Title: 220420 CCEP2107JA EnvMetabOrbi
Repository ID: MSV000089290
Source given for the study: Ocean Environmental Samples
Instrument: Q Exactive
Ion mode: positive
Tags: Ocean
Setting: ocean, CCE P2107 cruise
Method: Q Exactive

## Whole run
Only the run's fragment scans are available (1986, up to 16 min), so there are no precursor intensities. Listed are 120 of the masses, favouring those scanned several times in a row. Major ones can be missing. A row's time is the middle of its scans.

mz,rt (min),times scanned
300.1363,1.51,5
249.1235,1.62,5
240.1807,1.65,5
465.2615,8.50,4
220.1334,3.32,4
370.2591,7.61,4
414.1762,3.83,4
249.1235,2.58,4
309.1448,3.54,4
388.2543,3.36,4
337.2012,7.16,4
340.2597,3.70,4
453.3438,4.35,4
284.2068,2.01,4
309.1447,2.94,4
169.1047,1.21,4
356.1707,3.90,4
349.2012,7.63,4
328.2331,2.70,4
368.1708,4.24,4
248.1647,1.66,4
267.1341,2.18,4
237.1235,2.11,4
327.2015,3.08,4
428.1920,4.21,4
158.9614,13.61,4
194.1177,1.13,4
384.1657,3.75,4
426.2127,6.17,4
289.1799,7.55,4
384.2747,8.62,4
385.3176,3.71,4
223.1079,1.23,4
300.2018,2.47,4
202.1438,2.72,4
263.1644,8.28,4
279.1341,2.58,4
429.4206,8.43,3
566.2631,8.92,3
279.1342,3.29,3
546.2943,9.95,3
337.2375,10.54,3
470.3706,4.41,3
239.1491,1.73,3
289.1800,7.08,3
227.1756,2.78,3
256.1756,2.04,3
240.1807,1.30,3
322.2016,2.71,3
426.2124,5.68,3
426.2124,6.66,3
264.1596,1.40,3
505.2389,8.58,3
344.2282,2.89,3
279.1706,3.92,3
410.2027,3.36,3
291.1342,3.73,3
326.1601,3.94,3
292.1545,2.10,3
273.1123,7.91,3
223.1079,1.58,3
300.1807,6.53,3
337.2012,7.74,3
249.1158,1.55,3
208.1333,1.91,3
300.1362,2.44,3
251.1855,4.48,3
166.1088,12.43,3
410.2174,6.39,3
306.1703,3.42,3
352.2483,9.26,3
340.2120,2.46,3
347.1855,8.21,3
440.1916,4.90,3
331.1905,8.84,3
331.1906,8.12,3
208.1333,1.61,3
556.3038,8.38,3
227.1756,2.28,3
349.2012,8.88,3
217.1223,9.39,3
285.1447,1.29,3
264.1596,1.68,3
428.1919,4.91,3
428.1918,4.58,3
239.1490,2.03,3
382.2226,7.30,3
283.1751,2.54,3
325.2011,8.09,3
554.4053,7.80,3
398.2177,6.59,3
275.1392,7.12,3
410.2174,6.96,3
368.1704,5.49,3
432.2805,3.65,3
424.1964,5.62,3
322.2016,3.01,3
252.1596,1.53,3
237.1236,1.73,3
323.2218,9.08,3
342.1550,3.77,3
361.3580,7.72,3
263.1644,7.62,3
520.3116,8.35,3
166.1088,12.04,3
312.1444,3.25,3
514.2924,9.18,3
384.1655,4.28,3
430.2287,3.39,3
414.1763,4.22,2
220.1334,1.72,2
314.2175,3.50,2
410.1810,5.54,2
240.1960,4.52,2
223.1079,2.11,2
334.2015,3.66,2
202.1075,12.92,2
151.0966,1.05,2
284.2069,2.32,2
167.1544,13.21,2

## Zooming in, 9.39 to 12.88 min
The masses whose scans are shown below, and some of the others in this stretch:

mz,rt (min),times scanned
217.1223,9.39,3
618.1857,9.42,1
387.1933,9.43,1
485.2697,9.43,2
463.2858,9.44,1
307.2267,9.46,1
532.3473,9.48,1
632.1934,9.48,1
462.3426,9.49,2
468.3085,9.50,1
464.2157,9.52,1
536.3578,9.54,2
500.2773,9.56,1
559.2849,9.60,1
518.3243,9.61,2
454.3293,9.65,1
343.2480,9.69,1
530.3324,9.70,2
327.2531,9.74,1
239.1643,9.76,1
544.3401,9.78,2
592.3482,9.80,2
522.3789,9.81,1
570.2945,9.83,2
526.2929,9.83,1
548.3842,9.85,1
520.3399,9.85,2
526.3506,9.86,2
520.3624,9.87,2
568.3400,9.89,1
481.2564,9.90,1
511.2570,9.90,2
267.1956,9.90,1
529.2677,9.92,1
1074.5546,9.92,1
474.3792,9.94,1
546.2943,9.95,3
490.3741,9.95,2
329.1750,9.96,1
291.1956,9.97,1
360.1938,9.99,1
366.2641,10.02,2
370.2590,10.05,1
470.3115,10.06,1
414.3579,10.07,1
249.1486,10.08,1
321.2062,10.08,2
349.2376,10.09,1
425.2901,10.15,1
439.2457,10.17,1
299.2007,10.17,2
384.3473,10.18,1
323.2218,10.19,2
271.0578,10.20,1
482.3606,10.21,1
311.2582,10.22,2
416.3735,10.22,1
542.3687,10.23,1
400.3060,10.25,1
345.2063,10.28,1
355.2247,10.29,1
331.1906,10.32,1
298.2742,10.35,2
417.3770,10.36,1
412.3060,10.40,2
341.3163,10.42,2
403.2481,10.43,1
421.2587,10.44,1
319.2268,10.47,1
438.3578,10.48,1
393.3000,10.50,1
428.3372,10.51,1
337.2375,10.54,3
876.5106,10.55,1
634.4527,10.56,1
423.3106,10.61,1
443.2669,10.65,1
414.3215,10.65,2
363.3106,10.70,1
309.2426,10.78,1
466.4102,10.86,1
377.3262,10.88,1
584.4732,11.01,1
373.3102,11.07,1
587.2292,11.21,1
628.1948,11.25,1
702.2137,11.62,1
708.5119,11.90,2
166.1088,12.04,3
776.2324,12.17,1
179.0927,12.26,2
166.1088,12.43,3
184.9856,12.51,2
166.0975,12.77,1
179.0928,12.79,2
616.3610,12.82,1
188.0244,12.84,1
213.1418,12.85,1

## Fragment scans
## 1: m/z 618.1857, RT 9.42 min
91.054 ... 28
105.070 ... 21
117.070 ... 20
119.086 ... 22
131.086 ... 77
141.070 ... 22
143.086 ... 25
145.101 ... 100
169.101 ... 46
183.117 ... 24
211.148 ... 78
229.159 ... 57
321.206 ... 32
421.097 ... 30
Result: By mass alone: 169.101 C13H13+, 143.086 C11H11+, 141.070 C11H9+, 131.086 C10H11+, 119.086 C9H11+, 117.070 C9H9+, 105.070 C8H9+, 91.054 C7H7+. Commonly read as 91.054 (benzyl or tropylium), though other structures fit. Candidate ion formulas, none certain: C20H37NNaO19+ 0.10; C26H36NO14S+ 0.08.

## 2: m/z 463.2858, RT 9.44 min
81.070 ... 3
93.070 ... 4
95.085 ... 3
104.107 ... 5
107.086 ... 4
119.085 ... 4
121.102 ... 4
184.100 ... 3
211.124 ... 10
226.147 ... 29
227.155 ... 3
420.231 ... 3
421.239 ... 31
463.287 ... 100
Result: Losses from the precursor: C3H6 to 421.239. By mass alone: 119.085 C9H11+, 107.086 C8H11+, 104.107 C5H14NO+, 95.085 C7H11+, 93.070 C7H9+, 81.070 C6H9+.

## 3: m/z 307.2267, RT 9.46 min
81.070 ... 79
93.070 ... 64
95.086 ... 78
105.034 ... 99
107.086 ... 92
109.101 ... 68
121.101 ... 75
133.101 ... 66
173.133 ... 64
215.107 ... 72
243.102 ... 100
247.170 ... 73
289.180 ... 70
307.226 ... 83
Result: The ion is C19H31O3+. Confidence 1.00.
Peak formulas, by exact mass:
81.070 C6H9+
93.070 C7H9+
95.086 C7H11+
105.034 C7H5O+
107.086 C8H11+
109.101 C8H13+
173.133 C13H17+
247.170 C16H23O2+
307.226 precursor

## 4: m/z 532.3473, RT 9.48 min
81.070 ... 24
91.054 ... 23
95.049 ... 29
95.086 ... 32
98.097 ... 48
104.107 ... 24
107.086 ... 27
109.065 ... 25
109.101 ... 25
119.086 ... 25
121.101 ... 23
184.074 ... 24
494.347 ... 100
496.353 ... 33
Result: Ion formula probably C27H50NO9+. This ion alone may not settle the call. Confidence 0.58.
Peak formulas, by exact mass:
81.070 C6H9+
91.054 C7H7+
95.049 C6H7O+
95.086 C7H11+
107.086 C8H11+
109.065 C7H9O+
109.101 C8H13+
119.086 C9H11+

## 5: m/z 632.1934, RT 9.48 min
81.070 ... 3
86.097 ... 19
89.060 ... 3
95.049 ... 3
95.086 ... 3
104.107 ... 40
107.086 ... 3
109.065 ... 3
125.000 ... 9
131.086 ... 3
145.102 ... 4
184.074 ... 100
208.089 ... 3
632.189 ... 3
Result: By mass alone: 104.107 C5H14NO+, 86.097 C5H12N+. Commonly read as 104.107 (choline), though other structures fit.

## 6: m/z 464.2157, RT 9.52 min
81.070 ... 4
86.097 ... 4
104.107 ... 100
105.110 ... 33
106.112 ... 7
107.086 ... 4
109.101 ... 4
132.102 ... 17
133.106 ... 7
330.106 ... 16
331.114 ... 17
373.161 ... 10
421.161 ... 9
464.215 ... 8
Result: By mass alone: 132.102 C6H14NO2+, 104.107 C5H14NO+. Commonly read as 104.107 (choline), though other structures fit.

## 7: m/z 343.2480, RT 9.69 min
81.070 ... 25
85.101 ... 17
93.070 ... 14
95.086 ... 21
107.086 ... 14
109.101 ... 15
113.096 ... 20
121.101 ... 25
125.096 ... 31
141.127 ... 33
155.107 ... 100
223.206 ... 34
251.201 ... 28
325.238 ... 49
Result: Tentatively the lipid MG 16:2;O (C19H34O5, [M+H]+). Confidence 0.56.
Peak formulas, by exact mass:
81.070 C6H9+
85.101 C6H13+
93.070 C7H9+
95.086 C7H11+
107.086 C8H11+
109.101 C8H13+
113.096 C7H13O+
125.096 C8H13O+
141.127 C9H17O+
155.107 C9H15O2+
223.206 C15H27O+
251.201 C16H27O2+
325.238 C19H33O4+

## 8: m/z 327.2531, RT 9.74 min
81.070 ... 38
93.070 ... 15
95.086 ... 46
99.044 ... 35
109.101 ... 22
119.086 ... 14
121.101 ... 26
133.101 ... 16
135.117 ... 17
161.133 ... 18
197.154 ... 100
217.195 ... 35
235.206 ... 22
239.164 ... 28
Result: The ion is C19H35O4+. May be an in-source fragment. Confidence 1.00.
Peak formulas, by exact mass:
81.070 C6H9+
93.070 C7H9+
95.086 C7H11+
99.044 C5H7O2+
109.101 C8H13+
119.086 C9H11+
135.117 C10H15+
161.133 C12H17+
197.154 C12H21O2+
217.195 C16H25+
235.206 C16H27O+
239.164 C14H23O3+

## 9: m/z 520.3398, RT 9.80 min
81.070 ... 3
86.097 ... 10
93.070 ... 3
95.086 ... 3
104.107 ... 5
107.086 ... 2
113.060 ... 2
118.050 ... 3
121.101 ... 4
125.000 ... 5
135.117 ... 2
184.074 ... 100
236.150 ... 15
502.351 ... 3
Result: [M+H]+ of LPC 18:2, C26H50NO7P (rule-based lipid annotation).
Peak formulas, by exact mass:
86.097 C5H12N+
104.107 C5H14NO+
125.000 C2H6O4P+
184.074 C5H15NO4P+

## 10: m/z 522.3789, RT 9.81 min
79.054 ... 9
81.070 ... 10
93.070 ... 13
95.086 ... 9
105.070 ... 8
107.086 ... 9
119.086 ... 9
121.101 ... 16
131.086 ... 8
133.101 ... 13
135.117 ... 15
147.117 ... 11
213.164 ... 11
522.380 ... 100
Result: Level 3: LDGTS 20:4 | C30H51NO6 | [M+H]+.
Peak formulas, by exact mass:
79.054 C6H7+
81.070 C6H9+
93.070 C7H9+
95.086 C7H11+
105.070 C8H9+
107.086 C8H11+
119.086 C9H11+
131.086 C10H11+
135.117 C10H15+
147.117 C11H15+
213.164 C16H21+
522.380 precursor

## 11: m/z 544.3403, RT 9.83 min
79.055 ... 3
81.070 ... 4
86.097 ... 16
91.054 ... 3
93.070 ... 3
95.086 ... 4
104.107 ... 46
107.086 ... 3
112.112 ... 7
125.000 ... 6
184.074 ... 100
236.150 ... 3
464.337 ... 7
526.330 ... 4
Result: [M+H]+ of LPC 20:4, C28H50NO7P (rule-based lipid annotation).
Peak formulas, by exact mass:
86.097 C5H12N+
104.107 C5H14NO+
112.112 C7H14N+
125.000 C2H6O4P+
184.074 C5H15NO4P+

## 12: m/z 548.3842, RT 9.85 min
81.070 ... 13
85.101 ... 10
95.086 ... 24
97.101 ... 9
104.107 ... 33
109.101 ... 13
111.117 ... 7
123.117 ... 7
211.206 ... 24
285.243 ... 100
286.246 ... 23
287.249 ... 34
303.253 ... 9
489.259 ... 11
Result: By mass alone: 123.117 C9H15+, 111.117 C8H15+, 109.101 C8H13+, 104.107 C5H14NO+, 97.101 C7H13+, 95.086 C7H11+, 85.101 C6H13+, 81.070 C6H9+. Commonly read as 104.107 (choline), though other structures fit.

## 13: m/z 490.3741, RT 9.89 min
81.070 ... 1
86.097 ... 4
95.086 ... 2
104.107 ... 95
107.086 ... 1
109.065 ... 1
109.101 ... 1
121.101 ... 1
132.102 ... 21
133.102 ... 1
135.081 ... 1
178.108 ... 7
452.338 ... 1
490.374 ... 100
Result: The ion is C26H52NO7+. Confidence 0.99.
Peak formulas, by exact mass:
104.107 C5H14NO+
132.102 C6H14NO2+
178.108 C7H16NO4+
490.374 precursor

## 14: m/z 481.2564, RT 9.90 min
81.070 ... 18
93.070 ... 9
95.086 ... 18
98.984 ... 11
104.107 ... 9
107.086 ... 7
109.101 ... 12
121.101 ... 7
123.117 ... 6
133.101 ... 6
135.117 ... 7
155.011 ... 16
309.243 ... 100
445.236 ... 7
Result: [M+H]+ of LPG 16:2, C22H41O9P. Confidence 0.91.
Peak formulas, by exact mass:
81.070 C6H9+
93.070 C7H9+
95.086 C7H11+
98.984 H4O4P+
107.086 C8H11+
109.101 C8H13+
123.117 C9H15+
135.117 C10H15+
155.011 C3H8O5P+
309.243 C19H33O3+
445.236 C22H38O7P+

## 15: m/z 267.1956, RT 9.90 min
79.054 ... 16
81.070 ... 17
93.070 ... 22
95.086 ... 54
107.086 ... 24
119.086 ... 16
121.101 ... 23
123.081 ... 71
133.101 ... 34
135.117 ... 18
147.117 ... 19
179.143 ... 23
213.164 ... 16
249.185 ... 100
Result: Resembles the [M+H-2H2O]+ spectrum of FA 18:2;O3 (m/z 293.2111); the precursor differs by -C2H2. (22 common, 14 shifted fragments) Ion formula C16H27O3+. The link is tentative.
Peak formulas, by exact mass:
79.054 C6H7+
81.070 C6H9+
93.070 C7H9+
95.086 C7H11+
107.086 C8H11+
119.086 C9H11+
123.081 C8H11O+
135.117 C10H15+
147.117 C11H15+
213.164 C16H21+
249.185 C16H25O2+

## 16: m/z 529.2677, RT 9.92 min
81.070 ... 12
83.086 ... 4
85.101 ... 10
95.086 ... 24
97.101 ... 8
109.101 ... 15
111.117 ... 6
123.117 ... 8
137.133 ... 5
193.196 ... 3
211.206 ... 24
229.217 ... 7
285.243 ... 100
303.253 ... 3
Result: Likely the lipid SQMG 14:0 (C23H44O11S, [M+H]+). Confidence 0.83.
Peak formulas, by exact mass:
81.070 C6H9+
83.086 C6H11+
85.101 C6H13+
95.086 C7H11+
97.101 C7H13+
109.101 C8H13+
111.117 C8H15+
123.117 C9H15+
137.133 C10H17+
211.206 C14H27O+
229.217 C14H29O2+
285.243 C17H33O3+

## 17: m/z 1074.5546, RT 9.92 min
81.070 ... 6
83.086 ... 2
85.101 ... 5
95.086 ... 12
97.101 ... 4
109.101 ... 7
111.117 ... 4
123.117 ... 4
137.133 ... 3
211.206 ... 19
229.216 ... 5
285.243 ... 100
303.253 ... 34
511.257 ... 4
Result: Comes out with scan 16, and the two masses fit one molecule, C23H44O11S, as [M+H]+ there and [2M+NH4]+ here. Likely the lipid SQMG 14:0 (C23H44O11S, [2M+NH4]+). This ion alone may not settle the call. Confidence 0.77.
Peak formulas, by exact mass:
81.070 C6H9+
85.101 C6H13+
95.086 C7H11+
97.101 C7H13+
109.101 C8H13+
123.117 C9H15+
211.206 C14H27O+
229.216 C14H29O2+
285.243 C17H33O3+
303.253 C17H35O4+

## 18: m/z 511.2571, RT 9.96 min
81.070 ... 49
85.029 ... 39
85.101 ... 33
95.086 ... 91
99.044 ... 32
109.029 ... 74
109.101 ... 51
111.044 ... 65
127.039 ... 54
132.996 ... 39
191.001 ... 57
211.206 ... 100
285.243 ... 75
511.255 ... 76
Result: Likely the lipid SQMG 14:0 (C23H44O11S, [M+H-H2O]+). Confidence 0.75.
Peak formulas, by exact mass:
81.070 C6H9+
85.029 C4H5O2+
85.101 C6H13+
95.086 C7H11+
99.044 C5H7O2+
109.029 C6H5O2+
109.101 C8H13+
111.044 C6H7O2+
127.039 C6H7O3+
132.996 C4H5O3S+
191.001 C6H7O5S+
211.206 C14H27O+
285.243 C17H33O3+
511.255 precursor

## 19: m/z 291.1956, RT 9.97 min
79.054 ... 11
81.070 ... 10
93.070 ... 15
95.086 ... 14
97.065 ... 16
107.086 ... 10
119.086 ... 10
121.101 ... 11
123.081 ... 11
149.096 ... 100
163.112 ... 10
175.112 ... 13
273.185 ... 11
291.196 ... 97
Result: The ion is C18H27O3+. Confidence 1.00.
Peak formulas, by exact mass:
79.054 C6H7+
81.070 C6H9+
93.070 C7H9+
95.086 C7H11+
97.065 C6H9O+
107.086 C8H11+
119.086 C9H11+
123.081 C8H11O+
149.096 C10H13O+
163.112 C11H15O+
175.112 C12H15O+
273.185 C18H25O2+
291.196 precursor

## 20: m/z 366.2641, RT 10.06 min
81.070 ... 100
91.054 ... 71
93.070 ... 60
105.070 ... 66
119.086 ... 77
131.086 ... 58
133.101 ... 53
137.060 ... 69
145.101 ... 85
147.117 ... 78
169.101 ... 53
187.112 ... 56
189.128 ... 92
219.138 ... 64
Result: Likely formula C21H32O4 ([M+NH4]+, ion C21H36NO4+). Confidence 0.97.
Peak formulas, by exact mass:
81.070 C6H9+
91.054 C7H7+
93.070 C7H9+
105.070 C8H9+
119.086 C9H11+
131.086 C10H11+
137.060 C8H9O2+
147.117 C11H15+
169.101 C13H13+
187.112 C13H15O+
189.128 C13H17O+
219.138 C14H19O2+

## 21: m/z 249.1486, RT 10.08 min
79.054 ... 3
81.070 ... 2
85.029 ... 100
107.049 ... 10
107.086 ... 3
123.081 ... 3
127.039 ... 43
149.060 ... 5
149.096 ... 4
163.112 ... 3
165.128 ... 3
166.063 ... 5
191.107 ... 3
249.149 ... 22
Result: The ion is C15H21O3+. Confidence 1.00.
Peak formulas, by exact mass:
85.029 C4H5O2+
107.049 C7H7O+
127.039 C6H7O3+
149.060 C9H9O2+
249.149 precursor

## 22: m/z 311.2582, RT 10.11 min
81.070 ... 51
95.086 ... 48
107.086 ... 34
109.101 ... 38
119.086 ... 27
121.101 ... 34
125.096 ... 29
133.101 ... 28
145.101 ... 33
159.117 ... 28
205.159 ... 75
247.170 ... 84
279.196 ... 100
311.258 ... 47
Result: Ion formula probably C19H35O3+. Confidence 0.89.
Peak formulas, by exact mass:
81.070 C6H9+
95.086 C7H11+
107.086 C8H11+
109.101 C8H13+
119.086 C9H11+
125.096 C8H13O+
159.117 C12H15+
311.258 precursor

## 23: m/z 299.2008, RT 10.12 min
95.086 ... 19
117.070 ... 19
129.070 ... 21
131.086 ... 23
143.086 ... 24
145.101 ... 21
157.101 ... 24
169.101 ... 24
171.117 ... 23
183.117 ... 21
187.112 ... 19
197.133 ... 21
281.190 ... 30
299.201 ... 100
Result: The ion is C20H27O2+. Confidence 1.00.
Peak formulas, by exact mass:
95.086 C7H11+
117.070 C9H9+
129.070 C10H9+
131.086 C10H11+
143.086 C11H11+
157.101 C12H13+
169.101 C13H13+
171.117 C13H15+
183.117 C14H15+
187.112 C13H15O+
197.133 C15H17+
281.190 C20H25O+
299.201 precursor

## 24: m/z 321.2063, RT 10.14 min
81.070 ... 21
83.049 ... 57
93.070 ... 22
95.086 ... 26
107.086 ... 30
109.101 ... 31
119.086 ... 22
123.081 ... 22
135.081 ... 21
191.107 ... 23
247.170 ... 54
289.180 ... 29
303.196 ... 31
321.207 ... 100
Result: The ion is C19H29O4+. Confidence 1.00.
Peak formulas, by exact mass:
81.070 C6H9+
83.049 C5H7O+
93.070 C7H9+
95.086 C7H11+
107.086 C8H11+
109.101 C8H13+
119.086 C9H11+
123.081 C8H11O+
135.081 C9H11O+
191.107 C12H15O2+
247.170 C16H23O2+
289.180 C18H25O3+
303.196 C19H27O3+
321.207 precursor

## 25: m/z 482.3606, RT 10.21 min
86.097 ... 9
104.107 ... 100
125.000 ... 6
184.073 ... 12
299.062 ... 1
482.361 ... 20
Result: Likely the lipid LPC O-16:0 (C24H52NO6P, [M+H]+). Confidence 0.84.
Peak formulas, by exact mass:
86.097 C5H12N+
104.107 C5H14NO+
125.000 C2H6O4P+
184.073 C5H15NO4P+
482.361 precursor

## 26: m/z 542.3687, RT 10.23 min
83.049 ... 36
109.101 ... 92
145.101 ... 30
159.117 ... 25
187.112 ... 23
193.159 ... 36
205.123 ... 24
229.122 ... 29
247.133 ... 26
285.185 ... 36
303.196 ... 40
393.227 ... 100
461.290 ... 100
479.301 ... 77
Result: Likely formula C29H48O8 ([M+NH4]+, ion C29H52NO8+). Confidence 0.88.
Peak formulas, by exact mass:
83.049 C5H7O+
109.101 C8H13+
159.117 C12H15+
187.112 C13H15O+
193.159 C13H21O+
205.123 C13H17O2+
229.122 C15H17O2+
247.133 C15H19O3+
285.185 C19H25O2+
461.290 C27H41O6+
479.301 C27H43O7+

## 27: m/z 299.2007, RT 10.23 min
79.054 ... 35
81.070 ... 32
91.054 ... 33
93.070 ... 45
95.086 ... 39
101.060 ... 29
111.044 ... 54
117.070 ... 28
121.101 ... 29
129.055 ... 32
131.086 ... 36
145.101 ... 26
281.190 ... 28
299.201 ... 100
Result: The ion is C20H27O2+. Confidence 1.00.
Peak formulas, by exact mass:
79.054 C6H7+
81.070 C6H9+
91.054 C7H7+
93.070 C7H9+
95.086 C7H11+
101.060 C5H9O2+
111.044 C6H7O2+
117.070 C9H9+
131.086 C10H11+
281.190 C20H25O+
299.201 precursor

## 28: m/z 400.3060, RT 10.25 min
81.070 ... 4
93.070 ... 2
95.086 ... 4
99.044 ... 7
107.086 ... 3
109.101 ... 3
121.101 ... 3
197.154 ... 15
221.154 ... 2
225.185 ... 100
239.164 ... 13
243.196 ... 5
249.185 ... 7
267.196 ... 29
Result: Ion formula probably C22H42NO5+. Confidence 0.89.
Peak formulas, by exact mass:
99.044 C5H7O2+
197.154 C12H21O2+
225.185 C14H25O2+
239.164 C14H23O3+
243.196 C14H27O3+
267.196 C16H27O3+

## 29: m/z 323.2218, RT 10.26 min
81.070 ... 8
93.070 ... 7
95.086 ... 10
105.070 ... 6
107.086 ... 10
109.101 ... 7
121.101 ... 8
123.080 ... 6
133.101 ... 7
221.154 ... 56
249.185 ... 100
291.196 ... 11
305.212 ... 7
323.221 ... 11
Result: Level 3: related to the [M+H-H2O]+ ion of Walleminone, C=C1CC(O)C(O)C(C)C(=O)CC2C1CC2(C)C, with +C4H8O2 (+88.0524 Da). 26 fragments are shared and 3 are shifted. Ion formula C19H31O4+. Treat the relationship as a lead only.
Peak formulas, by exact mass:
81.070 C6H9+
93.070 C7H9+
95.086 C7H11+
105.070 C8H9+
107.086 C8H11+
109.101 C8H13+
123.080 C8H11O+
221.154 C14H21O2+
249.185 C16H25O2+
305.212 C19H29O3+
323.221 precursor

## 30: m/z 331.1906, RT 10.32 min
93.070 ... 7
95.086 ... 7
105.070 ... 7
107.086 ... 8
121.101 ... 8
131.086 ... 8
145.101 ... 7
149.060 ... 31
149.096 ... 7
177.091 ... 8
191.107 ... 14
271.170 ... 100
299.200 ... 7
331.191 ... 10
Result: Likely formula C20H26O4 ([M+H]+, ion C20H27O4+). Confidence 0.77.
Peak formulas, by exact mass:
93.070 C7H9+
95.086 C7H11+
105.070 C8H9+
107.086 C8H11+
131.086 C10H11+
149.060 C9H9O2+
149.096 C10H13O+
177.091 C11H13O2+
191.107 C12H15O2+
271.170 C18H23O2+
331.191 precursor

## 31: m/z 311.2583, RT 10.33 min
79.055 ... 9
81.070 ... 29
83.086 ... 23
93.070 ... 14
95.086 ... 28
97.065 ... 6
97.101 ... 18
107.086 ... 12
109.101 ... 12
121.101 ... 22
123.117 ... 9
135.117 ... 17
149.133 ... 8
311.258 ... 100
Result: The ion is C19H35O3+. Confidence 1.00. Likely class: Glycerolipids. May be an in-source fragment.
Peak formulas, by exact mass:
79.055 C6H7+
81.070 C6H9+
83.086 C6H11+
93.070 C7H9+
95.086 C7H11+
97.065 C6H9O+
97.101 C7H13+
107.086 C8H11+
109.101 C8H13+
123.117 C9H15+
135.117 C10H15+
149.133 C11H17+
311.258 precursor

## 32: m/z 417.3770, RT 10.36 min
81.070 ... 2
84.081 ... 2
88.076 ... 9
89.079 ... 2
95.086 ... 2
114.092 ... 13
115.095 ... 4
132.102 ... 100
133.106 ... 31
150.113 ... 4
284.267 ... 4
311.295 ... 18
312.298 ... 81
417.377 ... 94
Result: Tentatively CCCCCCCCCCCCCCCCCC(=O)OCCN(CCO)CCO or a related isomer (C24H49NO4, [M+H]+). Confidence 0.56. Likely class: Fatty Acyls. What was isolated is the M+1 isotope of that ion.

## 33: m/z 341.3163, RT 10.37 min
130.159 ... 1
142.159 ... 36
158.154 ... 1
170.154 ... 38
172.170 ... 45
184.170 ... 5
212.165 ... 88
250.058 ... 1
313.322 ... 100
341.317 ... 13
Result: Likely formula C20H40N2O2 ([M+H]+, ion C20H41N2O2+). Confidence 0.99.
Peak formulas, by exact mass:
142.159 C9H20N+
170.154 C10H20NO+
172.170 C10H22NO+
184.170 C11H22NO+
212.165 C12H22NO2+
313.322 C19H41N2O+
341.317 precursor

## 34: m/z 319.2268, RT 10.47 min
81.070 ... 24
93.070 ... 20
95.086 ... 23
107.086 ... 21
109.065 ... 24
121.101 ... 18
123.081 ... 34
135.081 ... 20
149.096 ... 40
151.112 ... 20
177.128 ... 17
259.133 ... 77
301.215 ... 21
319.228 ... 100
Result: The ion is C20H31O3+. Confidence 0.99.
Peak formulas, by exact mass:
81.070 C6H9+
93.070 C7H9+
95.086 C7H11+
107.086 C8H11+
109.065 C7H9O+
123.081 C8H11O+
135.081 C9H11O+
149.096 C10H13O+
151.112 C10H15O+
177.128 C12H17O+
319.228 precursor

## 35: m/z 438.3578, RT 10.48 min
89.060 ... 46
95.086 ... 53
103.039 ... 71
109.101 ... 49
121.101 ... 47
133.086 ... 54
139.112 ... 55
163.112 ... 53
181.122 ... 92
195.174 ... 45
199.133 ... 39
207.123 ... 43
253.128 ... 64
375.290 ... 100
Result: Ion formula probably C26H48NO4+. Confidence 0.87.
Peak formulas, by exact mass:
95.086 C7H11+
103.039 C4H7O3+
109.101 C8H13+
139.112 C9H15O+
163.112 C11H15O+
181.122 C11H17O2+
195.174 C13H23O+
199.133 C11H19O3+
375.290 C24H39O3+
Chance of each structure for C26H44O4 [M+NH4]+:
Obeticholic acid, CCC1C(O)C2C3CCC(C(C)CCC(=O)O)C3(C)CCC2C2(C)CCC(O)CC12 (0.10)
CCOC(=O)CCC(C)C1CCC2C3CCC4CC(O)CCC4(C)C3CC(O)C12C (0.04)
something else (0.86)

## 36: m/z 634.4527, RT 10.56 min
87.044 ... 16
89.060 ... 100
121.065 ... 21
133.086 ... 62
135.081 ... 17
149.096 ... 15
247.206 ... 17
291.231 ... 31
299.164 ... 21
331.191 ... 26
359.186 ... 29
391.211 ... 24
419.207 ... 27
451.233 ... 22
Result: [M+NH4]+ of C33H60O10, probably Nonoxynol-9, CCCCCCCCCc1ccc(OCCOCCOCCOCCOCCOCCOCCOCCOCCO)cc1. Confidence 0.77.
Peak formulas, by exact mass:
87.044 C4H7O2+
89.060 C4H9O2+
121.065 C8H9O+
135.081 C9H11O+
149.096 C10H13O+
247.206 C17H27O+
299.164 C19H23O3+
331.191 C20H27O4+
Chance of each structure for C33H60O10 [M+NH4]+:
Nonoxynol-9, CCCCCCCCCc1ccc(OCCOCCOCCOCCOCCOCCOCCOCCOCCO)cc1 (0.77)
CCCCCCCCCc1ccccc1OCCOCCOCCOCCOCCOCCOCCOCCOCCO (0.06)
CCC(C)CCC(CC)c1ccc(OCCOCCOCCOCCOCCOCCOCCOCCOCCO)cc1 (0.04)
CCC(C)CC(C)(CC)c1ccc(OCCOCCOCCOCCOCCOCCOCCOCCOCCO)cc1 (0.03)
something else (0.10)

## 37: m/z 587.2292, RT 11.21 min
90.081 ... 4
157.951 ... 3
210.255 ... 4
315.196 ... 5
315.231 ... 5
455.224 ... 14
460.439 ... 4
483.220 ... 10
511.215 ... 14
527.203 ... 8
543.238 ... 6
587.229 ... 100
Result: Ion formula probably C35H31N4O5+. A better scan would help confirm this.

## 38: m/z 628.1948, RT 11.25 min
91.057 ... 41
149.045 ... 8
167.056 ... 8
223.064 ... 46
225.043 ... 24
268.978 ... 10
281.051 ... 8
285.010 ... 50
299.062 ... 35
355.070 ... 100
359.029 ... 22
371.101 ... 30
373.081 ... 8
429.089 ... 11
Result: Likely siloxane background ion. Confidence 0.95.

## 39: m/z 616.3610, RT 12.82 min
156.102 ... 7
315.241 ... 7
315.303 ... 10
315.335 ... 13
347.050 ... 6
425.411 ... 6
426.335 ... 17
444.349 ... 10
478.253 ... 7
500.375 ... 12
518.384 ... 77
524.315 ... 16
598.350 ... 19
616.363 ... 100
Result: Losses from the precursor: H2O to 598.350, H3PO4 to 518.384. By mass alone: 156.102 C8H14NO2+.

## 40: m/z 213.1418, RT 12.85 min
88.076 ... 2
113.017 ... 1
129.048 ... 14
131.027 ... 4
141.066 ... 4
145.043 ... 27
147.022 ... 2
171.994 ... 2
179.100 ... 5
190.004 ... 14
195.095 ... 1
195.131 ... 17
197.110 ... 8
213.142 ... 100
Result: Losses from the precursor: H2O to 195.131.

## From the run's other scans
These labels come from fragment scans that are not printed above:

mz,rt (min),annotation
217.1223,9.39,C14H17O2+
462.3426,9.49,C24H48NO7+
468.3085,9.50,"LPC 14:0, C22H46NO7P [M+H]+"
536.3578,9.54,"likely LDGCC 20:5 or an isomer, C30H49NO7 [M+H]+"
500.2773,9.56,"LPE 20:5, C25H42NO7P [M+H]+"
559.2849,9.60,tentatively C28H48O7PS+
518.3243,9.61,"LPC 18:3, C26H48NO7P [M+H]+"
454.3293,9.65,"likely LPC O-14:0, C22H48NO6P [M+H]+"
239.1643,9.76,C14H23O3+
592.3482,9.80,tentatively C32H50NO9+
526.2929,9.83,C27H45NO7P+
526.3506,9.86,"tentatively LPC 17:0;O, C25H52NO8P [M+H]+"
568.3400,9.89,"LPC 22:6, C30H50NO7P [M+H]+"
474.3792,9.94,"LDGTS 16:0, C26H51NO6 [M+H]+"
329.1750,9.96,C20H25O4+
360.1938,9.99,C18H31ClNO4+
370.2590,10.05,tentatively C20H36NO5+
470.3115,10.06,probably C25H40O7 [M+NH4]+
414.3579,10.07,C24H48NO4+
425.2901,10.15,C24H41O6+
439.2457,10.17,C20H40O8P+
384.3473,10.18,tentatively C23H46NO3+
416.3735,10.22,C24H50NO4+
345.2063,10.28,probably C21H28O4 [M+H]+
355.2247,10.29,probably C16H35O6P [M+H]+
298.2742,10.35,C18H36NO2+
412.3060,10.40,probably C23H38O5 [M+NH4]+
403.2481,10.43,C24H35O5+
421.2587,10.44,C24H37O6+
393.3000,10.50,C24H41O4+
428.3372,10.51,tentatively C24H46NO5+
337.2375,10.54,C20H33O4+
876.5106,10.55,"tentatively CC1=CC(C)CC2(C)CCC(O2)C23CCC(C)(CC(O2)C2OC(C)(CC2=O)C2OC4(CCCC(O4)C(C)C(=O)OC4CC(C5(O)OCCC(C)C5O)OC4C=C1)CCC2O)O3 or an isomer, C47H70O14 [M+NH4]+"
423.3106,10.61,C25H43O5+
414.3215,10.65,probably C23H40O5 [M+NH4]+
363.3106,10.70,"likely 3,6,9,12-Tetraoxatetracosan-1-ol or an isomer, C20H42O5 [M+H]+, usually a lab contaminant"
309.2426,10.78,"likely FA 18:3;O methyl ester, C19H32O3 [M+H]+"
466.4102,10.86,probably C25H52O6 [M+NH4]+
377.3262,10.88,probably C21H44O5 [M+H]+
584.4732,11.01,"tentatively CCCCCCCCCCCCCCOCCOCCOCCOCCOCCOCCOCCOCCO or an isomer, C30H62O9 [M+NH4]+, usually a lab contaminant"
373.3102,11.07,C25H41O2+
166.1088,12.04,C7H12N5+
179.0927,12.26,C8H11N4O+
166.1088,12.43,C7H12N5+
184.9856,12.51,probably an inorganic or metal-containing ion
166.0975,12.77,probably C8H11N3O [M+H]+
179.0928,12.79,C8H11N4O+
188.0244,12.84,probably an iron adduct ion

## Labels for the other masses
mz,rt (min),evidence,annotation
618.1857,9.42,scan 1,no label
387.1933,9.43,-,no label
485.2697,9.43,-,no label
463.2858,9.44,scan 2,no label
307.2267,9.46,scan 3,C19H31O3+
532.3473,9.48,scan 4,tentatively C27H50NO9+
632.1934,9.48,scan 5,no label
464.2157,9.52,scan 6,no label
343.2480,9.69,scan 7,"tentatively MG 16:2;O, C19H34O5 [M+H]+"
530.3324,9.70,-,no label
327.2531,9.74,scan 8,C19H35O4+
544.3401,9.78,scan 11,"LPC 20:4, C28H50NO7P [M+H]+"
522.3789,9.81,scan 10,"LDGTS 20:4, C30H51NO6 [M+H]+"
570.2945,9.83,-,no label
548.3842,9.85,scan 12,no label
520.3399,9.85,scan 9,"LPC 18:2, C26H50NO7P [M+H]+"
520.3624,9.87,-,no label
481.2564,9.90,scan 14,"LPG 16:2, C22H41O9P [M+H]+"
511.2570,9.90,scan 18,"likely SQMG 14:0, C23H44O11S [M+H-H2O]+"
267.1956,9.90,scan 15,C16H27O3+
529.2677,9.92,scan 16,"likely SQMG 14:0, C23H44O11S [M+H]+"
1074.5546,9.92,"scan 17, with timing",probably [2M+NH4]+ of the molecule that gives 529.2677 (likely SQMG 14:0)
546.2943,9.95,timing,probably [M+NH4]+ of the molecule that gives 529.2677 (likely SQMG 14:0)
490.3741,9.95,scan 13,C26H52NO7+
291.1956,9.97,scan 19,C18H27O3+
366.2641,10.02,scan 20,probably C21H32O4 [M+NH4]+
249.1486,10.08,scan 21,C15H21O3+
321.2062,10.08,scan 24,C19H29O4+
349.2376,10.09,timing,probably [M+H]+ of the molecule that gives 366.2641 (C21H32O4)
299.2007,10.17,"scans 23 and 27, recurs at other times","C20H27O2+ (perhaps background, or a peak's tail)"
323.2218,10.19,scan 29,C19H31O4+
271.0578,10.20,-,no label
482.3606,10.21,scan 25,"likely LPC O-16:0, C24H52NO6P [M+H]+"
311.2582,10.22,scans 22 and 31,tentatively C19H35O3+
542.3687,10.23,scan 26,probably C29H48O8 [M+NH4]+
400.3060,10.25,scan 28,tentatively C22H42NO5+
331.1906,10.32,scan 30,probably C20H26O4 [M+H]+
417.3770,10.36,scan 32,perhaps an isotope peak of C24H50NO4+
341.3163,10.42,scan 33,probably C20H40N2O2 [M+H]+
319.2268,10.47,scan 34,C20H31O3+
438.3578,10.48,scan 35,tentatively C26H48NO4+
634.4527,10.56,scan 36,"likely Nonoxynol-9, C33H60O10 [M+NH4]+, usually a lab contaminant"
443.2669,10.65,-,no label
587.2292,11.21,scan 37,tentatively C35H31N4O5+
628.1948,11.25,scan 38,probably a siloxane background ion
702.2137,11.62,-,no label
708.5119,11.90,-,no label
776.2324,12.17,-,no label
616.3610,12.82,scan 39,no label
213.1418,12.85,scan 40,no label

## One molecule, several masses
- At 9.92 min, 3 masses probably come from one molecule, likely SQMG 14:0 (C23H44O11S): 529.2677 [M+H]+, 546.2943 [M+NH4]+ and 1074.5546 [2M+NH4]+.
- At 10.02 min, 2 masses probably come from one molecule, C21H32O4: 366.2641 [M+NH4]+ and 349.2376 [M+H]+.